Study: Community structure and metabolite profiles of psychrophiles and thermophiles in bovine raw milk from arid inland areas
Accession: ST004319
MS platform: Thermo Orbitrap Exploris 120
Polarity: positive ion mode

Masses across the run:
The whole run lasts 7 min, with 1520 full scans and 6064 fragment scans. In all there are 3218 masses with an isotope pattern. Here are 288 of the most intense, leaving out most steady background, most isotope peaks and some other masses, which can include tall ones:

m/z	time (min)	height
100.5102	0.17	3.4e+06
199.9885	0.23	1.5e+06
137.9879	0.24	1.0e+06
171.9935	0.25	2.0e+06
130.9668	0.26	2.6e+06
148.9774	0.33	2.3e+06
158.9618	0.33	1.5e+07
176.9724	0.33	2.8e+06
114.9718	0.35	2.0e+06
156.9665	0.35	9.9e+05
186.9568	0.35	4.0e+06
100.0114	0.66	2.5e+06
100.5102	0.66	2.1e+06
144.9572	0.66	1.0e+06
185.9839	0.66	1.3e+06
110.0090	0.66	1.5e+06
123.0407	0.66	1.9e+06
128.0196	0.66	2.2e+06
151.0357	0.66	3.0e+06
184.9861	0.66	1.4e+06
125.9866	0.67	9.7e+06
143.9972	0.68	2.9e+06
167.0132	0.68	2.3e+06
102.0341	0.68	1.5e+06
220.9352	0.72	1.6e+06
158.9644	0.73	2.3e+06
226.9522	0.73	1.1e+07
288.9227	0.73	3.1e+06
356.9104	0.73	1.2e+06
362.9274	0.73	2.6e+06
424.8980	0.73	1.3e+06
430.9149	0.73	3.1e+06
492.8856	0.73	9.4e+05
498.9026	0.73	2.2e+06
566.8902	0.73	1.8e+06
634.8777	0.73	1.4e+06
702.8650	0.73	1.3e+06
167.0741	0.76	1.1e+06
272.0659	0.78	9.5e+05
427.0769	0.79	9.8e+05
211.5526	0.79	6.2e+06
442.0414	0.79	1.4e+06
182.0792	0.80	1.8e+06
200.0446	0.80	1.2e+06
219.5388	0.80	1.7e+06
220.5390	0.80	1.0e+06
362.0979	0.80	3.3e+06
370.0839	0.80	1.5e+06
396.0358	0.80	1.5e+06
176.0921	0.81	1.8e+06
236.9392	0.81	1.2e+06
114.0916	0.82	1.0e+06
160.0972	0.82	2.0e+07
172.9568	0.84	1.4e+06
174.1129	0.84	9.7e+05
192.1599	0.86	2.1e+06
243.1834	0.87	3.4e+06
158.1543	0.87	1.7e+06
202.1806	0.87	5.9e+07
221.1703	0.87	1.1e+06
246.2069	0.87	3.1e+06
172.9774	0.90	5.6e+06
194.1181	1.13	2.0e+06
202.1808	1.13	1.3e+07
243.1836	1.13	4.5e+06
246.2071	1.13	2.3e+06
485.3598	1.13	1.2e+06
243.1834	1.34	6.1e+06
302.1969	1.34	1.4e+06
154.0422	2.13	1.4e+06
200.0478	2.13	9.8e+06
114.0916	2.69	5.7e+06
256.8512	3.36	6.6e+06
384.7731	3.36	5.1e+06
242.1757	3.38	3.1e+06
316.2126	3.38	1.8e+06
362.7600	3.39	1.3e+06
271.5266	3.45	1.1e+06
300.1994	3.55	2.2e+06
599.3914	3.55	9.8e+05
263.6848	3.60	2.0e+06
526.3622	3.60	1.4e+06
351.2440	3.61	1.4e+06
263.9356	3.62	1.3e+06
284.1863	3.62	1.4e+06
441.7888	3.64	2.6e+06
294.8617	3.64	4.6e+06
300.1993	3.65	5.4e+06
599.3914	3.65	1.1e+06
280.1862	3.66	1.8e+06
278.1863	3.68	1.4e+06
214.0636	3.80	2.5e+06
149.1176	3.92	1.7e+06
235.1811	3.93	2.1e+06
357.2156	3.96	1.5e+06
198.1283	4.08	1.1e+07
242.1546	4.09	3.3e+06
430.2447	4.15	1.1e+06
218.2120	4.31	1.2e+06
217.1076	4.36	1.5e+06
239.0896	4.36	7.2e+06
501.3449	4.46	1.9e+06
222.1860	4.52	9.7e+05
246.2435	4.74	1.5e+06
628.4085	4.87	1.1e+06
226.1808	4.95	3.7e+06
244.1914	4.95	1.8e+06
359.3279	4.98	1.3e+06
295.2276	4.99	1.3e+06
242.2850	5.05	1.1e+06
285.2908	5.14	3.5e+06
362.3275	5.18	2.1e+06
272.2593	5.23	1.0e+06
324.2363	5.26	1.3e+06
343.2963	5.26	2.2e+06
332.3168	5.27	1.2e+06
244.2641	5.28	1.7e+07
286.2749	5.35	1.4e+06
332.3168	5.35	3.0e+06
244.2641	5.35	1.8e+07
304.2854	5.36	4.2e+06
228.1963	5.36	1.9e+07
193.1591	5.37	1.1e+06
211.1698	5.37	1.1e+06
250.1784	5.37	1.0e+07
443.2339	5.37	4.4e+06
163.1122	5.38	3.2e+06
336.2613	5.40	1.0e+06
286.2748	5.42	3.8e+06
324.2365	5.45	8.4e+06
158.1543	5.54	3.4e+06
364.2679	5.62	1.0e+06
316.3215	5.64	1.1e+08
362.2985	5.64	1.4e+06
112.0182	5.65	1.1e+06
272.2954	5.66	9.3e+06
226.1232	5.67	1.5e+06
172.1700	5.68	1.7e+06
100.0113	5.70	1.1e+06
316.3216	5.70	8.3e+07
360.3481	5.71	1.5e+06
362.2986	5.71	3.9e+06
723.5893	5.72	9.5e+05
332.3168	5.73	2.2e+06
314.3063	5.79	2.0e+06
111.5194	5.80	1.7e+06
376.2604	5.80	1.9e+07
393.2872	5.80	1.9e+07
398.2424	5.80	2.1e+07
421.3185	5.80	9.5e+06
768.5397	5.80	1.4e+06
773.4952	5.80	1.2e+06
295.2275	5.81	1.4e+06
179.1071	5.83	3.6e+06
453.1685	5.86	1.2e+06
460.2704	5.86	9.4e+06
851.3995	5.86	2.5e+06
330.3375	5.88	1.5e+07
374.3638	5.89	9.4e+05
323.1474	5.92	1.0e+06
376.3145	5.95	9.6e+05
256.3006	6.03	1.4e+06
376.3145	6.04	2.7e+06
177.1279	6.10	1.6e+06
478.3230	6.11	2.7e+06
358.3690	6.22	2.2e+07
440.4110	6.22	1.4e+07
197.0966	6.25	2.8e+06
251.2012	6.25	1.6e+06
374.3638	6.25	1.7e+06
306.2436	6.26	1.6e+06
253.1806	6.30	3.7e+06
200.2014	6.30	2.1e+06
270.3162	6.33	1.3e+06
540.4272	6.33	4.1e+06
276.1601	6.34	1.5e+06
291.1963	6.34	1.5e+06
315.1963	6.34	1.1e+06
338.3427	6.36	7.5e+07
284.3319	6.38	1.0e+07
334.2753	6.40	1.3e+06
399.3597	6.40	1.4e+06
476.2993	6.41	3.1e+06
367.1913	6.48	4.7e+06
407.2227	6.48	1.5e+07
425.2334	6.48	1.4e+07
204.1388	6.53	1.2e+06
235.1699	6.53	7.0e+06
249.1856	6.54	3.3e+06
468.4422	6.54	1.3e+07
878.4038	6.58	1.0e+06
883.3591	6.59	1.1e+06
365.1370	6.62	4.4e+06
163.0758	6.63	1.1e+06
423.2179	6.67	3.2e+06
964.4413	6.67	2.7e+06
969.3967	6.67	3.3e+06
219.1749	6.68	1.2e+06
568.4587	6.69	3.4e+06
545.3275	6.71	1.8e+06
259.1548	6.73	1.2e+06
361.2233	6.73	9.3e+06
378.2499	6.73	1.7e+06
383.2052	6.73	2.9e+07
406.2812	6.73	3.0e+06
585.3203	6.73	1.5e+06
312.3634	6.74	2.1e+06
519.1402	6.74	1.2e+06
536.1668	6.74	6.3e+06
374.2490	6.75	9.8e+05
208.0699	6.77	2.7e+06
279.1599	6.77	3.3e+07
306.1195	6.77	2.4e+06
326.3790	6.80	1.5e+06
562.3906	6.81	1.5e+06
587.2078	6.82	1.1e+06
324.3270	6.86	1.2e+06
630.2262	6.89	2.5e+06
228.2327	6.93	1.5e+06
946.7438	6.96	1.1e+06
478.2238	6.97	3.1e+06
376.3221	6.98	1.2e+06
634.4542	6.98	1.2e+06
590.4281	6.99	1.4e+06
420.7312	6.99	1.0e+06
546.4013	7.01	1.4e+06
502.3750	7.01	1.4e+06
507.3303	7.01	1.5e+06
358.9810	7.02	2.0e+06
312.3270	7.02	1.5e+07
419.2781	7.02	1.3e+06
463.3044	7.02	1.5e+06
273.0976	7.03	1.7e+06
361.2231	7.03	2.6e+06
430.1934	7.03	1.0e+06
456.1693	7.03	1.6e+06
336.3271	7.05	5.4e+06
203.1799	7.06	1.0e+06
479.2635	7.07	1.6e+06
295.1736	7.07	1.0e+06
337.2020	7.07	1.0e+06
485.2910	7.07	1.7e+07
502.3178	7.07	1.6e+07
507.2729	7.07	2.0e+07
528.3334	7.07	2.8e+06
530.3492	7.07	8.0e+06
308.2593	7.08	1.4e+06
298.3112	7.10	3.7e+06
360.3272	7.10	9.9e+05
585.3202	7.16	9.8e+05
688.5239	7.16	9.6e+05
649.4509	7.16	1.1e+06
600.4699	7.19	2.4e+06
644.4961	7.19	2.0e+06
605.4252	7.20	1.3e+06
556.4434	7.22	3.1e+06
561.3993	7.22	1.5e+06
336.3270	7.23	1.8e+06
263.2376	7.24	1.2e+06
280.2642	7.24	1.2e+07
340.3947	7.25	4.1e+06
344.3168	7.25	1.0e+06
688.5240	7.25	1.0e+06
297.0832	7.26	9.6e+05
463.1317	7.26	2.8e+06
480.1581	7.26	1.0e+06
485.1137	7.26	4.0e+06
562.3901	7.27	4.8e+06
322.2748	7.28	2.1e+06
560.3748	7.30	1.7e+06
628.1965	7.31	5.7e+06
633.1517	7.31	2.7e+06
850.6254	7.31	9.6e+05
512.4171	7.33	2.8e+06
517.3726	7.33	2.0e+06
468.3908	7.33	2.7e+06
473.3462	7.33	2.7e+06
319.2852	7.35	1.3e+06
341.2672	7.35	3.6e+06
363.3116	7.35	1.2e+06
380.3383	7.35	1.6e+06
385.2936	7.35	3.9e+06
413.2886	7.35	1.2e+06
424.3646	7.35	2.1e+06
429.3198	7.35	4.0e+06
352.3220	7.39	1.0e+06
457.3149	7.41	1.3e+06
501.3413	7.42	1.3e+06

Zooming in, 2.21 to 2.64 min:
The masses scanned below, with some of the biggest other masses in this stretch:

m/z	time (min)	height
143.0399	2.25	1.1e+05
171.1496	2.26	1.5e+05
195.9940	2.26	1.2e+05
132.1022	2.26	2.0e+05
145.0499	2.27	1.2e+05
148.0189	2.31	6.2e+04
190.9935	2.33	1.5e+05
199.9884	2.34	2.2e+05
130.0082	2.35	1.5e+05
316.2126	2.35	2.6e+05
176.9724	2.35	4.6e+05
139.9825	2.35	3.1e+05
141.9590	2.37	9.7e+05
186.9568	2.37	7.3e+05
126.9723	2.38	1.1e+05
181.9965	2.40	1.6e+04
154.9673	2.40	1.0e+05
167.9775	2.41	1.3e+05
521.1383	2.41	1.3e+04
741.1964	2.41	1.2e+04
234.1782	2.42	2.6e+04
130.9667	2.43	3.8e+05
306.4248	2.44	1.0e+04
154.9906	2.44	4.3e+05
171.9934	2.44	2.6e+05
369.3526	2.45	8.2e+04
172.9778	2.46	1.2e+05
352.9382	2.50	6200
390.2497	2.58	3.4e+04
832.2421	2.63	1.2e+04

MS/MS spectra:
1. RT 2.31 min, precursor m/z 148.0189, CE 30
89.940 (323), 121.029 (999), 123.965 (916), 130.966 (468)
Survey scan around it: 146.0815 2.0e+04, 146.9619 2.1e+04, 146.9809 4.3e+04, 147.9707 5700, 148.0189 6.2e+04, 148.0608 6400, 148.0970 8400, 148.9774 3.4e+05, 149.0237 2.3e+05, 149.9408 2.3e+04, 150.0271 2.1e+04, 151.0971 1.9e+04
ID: Likely inorganic or metal-containing ion.

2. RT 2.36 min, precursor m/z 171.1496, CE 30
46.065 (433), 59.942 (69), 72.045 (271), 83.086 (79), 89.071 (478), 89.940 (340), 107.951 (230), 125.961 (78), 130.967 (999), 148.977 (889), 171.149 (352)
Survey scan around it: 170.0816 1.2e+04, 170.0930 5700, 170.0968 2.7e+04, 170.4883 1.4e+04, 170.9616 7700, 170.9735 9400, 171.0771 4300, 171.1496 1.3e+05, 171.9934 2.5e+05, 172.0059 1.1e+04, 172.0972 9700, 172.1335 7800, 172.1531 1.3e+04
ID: Ion formula probably C9H19N2O+. Much of the strong signal is not assigned to this ion.

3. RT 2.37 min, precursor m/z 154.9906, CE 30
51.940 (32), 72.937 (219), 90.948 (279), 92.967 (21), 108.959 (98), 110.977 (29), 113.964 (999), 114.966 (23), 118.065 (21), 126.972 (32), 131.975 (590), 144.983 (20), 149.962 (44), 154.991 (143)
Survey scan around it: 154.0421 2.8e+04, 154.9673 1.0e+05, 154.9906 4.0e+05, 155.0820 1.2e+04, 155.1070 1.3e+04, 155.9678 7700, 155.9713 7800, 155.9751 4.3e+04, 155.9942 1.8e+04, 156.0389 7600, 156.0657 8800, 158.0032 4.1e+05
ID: Likely inorganic or metal-containing ion.

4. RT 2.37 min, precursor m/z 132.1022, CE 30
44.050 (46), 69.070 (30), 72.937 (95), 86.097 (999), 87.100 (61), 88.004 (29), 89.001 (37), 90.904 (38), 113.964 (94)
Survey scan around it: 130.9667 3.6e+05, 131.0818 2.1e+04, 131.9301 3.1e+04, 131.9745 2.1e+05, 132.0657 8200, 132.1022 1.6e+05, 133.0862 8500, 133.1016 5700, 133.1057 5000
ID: [M+H]+ of C6H13NO2; a weak lead is Isoleucine, CCC(C)C(N)C(=O)O or something close to it. The spectrum may be mixed.

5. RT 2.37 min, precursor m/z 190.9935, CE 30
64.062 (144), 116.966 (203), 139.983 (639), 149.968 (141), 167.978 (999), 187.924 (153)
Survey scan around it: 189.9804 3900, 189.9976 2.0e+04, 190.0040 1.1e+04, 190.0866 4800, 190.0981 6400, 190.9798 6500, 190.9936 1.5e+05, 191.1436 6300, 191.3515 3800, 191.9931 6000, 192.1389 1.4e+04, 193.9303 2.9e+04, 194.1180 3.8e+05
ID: Likely inorganic or metal-containing ion.

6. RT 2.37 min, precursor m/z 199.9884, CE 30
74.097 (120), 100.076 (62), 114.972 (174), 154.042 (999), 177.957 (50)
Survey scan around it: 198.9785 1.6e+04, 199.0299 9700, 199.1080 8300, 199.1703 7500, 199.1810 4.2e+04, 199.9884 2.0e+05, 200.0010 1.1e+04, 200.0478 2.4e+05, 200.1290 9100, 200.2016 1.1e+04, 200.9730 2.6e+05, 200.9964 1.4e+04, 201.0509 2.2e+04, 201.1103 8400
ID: Reads as iron adduct ion (FeC5H8N2O3+). This scan alone may not settle the call. The spectrum may be mixed.

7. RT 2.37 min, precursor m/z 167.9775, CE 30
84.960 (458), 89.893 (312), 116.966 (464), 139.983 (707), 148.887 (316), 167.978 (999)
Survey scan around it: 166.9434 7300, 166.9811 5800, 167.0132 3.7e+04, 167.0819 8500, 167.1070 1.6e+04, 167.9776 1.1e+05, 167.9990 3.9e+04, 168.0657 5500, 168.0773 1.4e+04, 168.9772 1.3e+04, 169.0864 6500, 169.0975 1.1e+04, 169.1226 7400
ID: Likely inorganic or metal-containing ion.

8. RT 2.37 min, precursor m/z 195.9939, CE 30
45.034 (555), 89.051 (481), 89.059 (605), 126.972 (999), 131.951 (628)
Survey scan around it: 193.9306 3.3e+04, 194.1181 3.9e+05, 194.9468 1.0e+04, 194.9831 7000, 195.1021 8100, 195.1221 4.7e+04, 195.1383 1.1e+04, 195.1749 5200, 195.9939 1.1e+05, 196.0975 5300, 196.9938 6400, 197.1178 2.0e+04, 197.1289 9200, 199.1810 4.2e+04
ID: Likely inorganic or metal-containing ion. This scan alone may not settle the call.

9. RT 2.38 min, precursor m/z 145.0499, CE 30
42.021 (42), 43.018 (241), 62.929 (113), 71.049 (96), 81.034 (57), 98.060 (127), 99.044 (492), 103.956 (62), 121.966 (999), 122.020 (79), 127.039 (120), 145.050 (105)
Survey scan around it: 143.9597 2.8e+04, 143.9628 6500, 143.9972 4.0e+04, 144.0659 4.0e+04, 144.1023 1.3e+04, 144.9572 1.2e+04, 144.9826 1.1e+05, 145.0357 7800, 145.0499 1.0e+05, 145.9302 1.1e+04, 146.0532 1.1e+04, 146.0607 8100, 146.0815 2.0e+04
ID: Ion formula C6H9O4+; adduct and structure open. Much of the strong signal is not assigned to this ion. The spectrum may be mixed.

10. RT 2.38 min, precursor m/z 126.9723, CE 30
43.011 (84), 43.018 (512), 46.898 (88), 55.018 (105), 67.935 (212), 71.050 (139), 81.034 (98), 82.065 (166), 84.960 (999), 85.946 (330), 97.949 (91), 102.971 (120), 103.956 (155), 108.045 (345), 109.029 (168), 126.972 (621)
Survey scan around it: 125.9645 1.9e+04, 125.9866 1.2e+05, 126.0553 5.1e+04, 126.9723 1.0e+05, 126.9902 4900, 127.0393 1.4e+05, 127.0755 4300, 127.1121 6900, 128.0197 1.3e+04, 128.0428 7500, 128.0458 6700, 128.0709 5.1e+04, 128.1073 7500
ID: Likely inorganic or metal-containing ion. The spectrum may be mixed.

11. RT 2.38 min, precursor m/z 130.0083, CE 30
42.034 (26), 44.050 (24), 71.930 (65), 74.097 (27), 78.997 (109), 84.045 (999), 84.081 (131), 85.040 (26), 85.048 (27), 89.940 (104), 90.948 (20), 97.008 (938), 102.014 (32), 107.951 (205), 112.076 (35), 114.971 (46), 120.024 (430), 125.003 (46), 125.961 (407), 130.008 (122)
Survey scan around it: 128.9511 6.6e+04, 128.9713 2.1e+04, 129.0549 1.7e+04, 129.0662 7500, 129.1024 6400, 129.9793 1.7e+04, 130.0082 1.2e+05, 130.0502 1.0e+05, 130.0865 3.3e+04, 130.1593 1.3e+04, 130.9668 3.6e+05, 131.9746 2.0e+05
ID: Reads as aluminium adduct ion (AlC3H5NO3+). The spectrum may be mixed.

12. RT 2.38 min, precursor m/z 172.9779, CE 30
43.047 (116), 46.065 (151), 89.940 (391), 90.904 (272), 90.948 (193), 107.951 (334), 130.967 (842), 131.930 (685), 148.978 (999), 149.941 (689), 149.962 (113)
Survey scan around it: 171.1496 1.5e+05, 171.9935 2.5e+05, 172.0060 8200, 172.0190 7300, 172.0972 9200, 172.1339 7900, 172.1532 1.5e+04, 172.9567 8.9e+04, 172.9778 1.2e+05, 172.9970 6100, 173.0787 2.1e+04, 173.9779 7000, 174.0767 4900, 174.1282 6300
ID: Likely inorganic or metal-containing ion.

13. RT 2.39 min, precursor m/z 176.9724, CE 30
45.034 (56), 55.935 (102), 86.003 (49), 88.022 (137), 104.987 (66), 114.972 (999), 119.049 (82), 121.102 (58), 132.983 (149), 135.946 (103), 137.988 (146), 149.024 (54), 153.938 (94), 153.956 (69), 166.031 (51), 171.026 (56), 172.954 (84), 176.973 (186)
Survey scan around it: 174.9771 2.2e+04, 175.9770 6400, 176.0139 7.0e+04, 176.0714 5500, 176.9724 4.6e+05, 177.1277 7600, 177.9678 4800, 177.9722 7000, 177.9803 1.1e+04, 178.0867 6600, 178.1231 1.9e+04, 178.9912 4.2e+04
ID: Likely inorganic or metal-containing ion.

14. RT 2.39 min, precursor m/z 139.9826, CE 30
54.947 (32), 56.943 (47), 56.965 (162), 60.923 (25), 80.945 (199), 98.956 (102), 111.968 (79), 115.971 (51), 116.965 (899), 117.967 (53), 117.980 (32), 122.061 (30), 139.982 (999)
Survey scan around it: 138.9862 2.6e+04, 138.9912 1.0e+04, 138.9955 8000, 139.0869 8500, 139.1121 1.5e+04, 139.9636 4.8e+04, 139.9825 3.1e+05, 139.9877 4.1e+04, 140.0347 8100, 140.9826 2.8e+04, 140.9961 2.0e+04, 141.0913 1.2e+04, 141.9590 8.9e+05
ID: Likely inorganic or metal-containing ion.

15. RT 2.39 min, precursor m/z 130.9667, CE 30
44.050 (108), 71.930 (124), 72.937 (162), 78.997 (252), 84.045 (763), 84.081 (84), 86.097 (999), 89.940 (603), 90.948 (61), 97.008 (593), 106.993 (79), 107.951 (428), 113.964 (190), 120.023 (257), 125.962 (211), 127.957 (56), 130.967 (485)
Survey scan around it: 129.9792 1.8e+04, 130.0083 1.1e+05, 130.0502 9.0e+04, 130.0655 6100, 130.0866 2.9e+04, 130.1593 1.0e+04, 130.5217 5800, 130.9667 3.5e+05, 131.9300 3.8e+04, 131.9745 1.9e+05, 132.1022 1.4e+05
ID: Unknown.

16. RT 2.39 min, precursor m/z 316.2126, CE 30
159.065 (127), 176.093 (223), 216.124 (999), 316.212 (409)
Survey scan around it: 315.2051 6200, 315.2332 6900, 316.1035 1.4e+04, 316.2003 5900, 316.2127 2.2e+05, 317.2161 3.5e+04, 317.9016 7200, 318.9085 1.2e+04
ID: [M+H]+ of C16H29NO5; best candidate, uncertain: COC(=O)CCC(=O)OCCN1C(C)(C)CC(O)CC1(C)C.
Ranked candidates for C16H29NO5 [M+H]+: COC(=O)CCC(=O)OCCN1C(C)(C)CC(O)CC1(C)C: 64%; C=C(CC(=O)OC)OOCCN1C(C)(C)CC(O)CC1(C)C: 6%; COC(=O)CCC(=O)OCCN1C(C)(C)CCC(O)C1(C)C: 3%; none of these: 27%

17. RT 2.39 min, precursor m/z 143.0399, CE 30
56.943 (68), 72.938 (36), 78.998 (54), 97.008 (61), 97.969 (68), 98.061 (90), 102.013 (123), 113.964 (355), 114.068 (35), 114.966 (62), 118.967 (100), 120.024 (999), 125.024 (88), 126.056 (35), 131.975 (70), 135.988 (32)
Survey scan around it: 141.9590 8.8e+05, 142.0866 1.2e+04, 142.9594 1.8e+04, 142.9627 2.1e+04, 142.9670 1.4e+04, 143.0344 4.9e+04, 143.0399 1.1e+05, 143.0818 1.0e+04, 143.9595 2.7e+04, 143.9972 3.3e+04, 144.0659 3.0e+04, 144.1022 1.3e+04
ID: By mass alone: 98.061 C5H8NO+. The spectrum may be mixed.

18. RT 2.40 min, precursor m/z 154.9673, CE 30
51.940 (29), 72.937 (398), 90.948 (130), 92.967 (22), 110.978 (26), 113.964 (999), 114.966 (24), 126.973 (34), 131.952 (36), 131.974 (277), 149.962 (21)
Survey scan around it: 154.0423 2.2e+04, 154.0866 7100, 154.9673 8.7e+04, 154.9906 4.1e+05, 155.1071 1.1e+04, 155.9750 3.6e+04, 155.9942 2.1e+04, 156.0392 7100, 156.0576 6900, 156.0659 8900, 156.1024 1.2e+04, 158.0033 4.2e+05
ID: Likely inorganic or metal-containing ion. The spectrum may be mixed.

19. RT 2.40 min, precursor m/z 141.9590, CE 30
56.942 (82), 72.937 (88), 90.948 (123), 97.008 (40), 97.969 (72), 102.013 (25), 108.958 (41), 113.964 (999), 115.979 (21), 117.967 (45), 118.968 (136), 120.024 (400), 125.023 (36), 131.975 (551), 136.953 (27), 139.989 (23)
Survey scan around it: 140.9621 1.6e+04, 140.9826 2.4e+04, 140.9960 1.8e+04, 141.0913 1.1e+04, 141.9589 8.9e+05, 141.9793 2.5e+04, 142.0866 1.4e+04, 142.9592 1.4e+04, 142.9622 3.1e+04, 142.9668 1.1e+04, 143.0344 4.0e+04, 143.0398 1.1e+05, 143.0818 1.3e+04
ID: Likely inorganic or metal-containing ion.

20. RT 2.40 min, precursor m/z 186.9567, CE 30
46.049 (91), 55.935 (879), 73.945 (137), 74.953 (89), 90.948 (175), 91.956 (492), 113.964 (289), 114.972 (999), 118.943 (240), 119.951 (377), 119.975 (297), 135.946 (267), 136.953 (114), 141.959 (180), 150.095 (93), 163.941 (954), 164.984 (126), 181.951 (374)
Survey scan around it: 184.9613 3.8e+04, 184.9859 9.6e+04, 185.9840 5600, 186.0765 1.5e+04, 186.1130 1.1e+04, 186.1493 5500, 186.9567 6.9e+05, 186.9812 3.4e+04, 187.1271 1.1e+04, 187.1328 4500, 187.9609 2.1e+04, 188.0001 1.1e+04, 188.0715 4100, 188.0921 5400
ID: Likely inorganic or metal-containing ion.

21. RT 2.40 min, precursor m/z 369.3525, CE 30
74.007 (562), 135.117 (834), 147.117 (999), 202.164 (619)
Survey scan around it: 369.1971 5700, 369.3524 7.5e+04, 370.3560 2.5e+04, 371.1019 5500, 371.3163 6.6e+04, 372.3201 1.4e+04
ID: Ion formula probably C27H45+.

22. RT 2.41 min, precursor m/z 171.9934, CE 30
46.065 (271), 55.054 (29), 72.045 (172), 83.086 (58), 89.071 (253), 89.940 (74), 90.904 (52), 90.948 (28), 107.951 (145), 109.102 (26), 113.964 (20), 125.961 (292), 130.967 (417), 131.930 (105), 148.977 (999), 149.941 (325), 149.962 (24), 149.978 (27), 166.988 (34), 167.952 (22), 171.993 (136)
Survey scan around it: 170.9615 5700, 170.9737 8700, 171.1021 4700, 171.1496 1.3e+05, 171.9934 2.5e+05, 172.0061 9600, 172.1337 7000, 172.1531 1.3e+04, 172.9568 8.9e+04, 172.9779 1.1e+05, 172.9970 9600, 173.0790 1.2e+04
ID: Likely inorganic or metal-containing ion.

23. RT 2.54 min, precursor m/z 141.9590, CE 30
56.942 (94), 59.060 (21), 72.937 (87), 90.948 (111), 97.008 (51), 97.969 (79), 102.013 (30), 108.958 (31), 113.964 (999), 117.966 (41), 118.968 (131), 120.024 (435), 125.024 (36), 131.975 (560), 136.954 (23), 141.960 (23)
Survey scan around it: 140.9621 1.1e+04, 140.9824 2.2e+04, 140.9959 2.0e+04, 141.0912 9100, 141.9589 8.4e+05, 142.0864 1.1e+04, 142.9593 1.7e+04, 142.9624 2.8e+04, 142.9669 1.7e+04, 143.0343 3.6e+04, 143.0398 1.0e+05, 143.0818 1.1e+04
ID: Likely inorganic or metal-containing ion.

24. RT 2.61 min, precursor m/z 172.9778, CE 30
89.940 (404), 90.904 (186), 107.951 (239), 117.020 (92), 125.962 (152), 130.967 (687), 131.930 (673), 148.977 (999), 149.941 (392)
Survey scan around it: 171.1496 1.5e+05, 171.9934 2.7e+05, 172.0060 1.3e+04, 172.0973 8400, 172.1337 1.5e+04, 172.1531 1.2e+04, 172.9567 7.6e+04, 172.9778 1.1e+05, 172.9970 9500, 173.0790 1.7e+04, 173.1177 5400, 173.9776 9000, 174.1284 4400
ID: Likely inorganic or metal-containing ion.

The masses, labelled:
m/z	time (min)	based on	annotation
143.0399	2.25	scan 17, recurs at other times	unknown (perhaps background, or a peak's tail)
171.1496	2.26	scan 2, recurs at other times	tentatively C9H19N2O+ (the spectrum may be mixed) (perhaps background, or a peak's tail)
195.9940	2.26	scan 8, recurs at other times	probably an inorganic or metal-containing ion (perhaps background, or a peak's tail)
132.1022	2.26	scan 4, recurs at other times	tentatively Isoleucine or an isomer, C6H13NO2 [M+H]+ (the spectrum may be mixed) (perhaps background, or a peak's tail)
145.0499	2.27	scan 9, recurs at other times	probably C6H9O4+ (the spectrum may be mixed) (perhaps background, or a peak's tail)
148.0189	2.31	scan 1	probably an inorganic or metal-containing ion
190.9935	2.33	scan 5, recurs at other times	probably an inorganic or metal-containing ion (perhaps background, or a peak's tail)
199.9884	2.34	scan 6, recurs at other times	probably an iron adduct ion (perhaps background, or a peak's tail)
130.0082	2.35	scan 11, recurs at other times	probably an aluminium adduct ion (perhaps background, or a peak's tail)
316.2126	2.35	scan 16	tentatively COC(=O)CCC(=O)OCCN1C(C)(C)CC(O)CC1(C)C, C16H29NO5 [M+H]+, usually a lab contaminant
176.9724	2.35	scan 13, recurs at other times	probably an inorganic or metal-containing ion (perhaps background, or a peak's tail)
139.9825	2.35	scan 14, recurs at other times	probably an inorganic or metal-containing ion (perhaps background, or a peak's tail)
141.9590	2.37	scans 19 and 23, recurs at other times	probably an inorganic or metal-containing ion (perhaps background, or a peak's tail)
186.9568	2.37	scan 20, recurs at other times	probably an inorganic or metal-containing ion (perhaps background, or a peak's tail)
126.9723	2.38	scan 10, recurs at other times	probably an inorganic or metal-containing ion (perhaps background, or a peak's tail)
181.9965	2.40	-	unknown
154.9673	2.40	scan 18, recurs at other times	probably an inorganic or metal-containing ion (perhaps background, or a peak's tail)
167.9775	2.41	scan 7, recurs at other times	probably an inorganic or metal-containing ion (perhaps background, or a peak's tail)
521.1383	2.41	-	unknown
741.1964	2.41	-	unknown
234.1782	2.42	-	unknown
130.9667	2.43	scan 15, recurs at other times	unknown (perhaps background, or a peak's tail)
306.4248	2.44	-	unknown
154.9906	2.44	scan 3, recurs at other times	probably an inorganic or metal-containing ion (perhaps background, or a peak's tail)
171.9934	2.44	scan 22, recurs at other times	probably an inorganic or metal-containing ion (perhaps background, or a peak's tail)
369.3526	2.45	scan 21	tentatively C27H45+
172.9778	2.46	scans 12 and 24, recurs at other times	probably an inorganic or metal-containing ion (perhaps background, or a peak's tail)
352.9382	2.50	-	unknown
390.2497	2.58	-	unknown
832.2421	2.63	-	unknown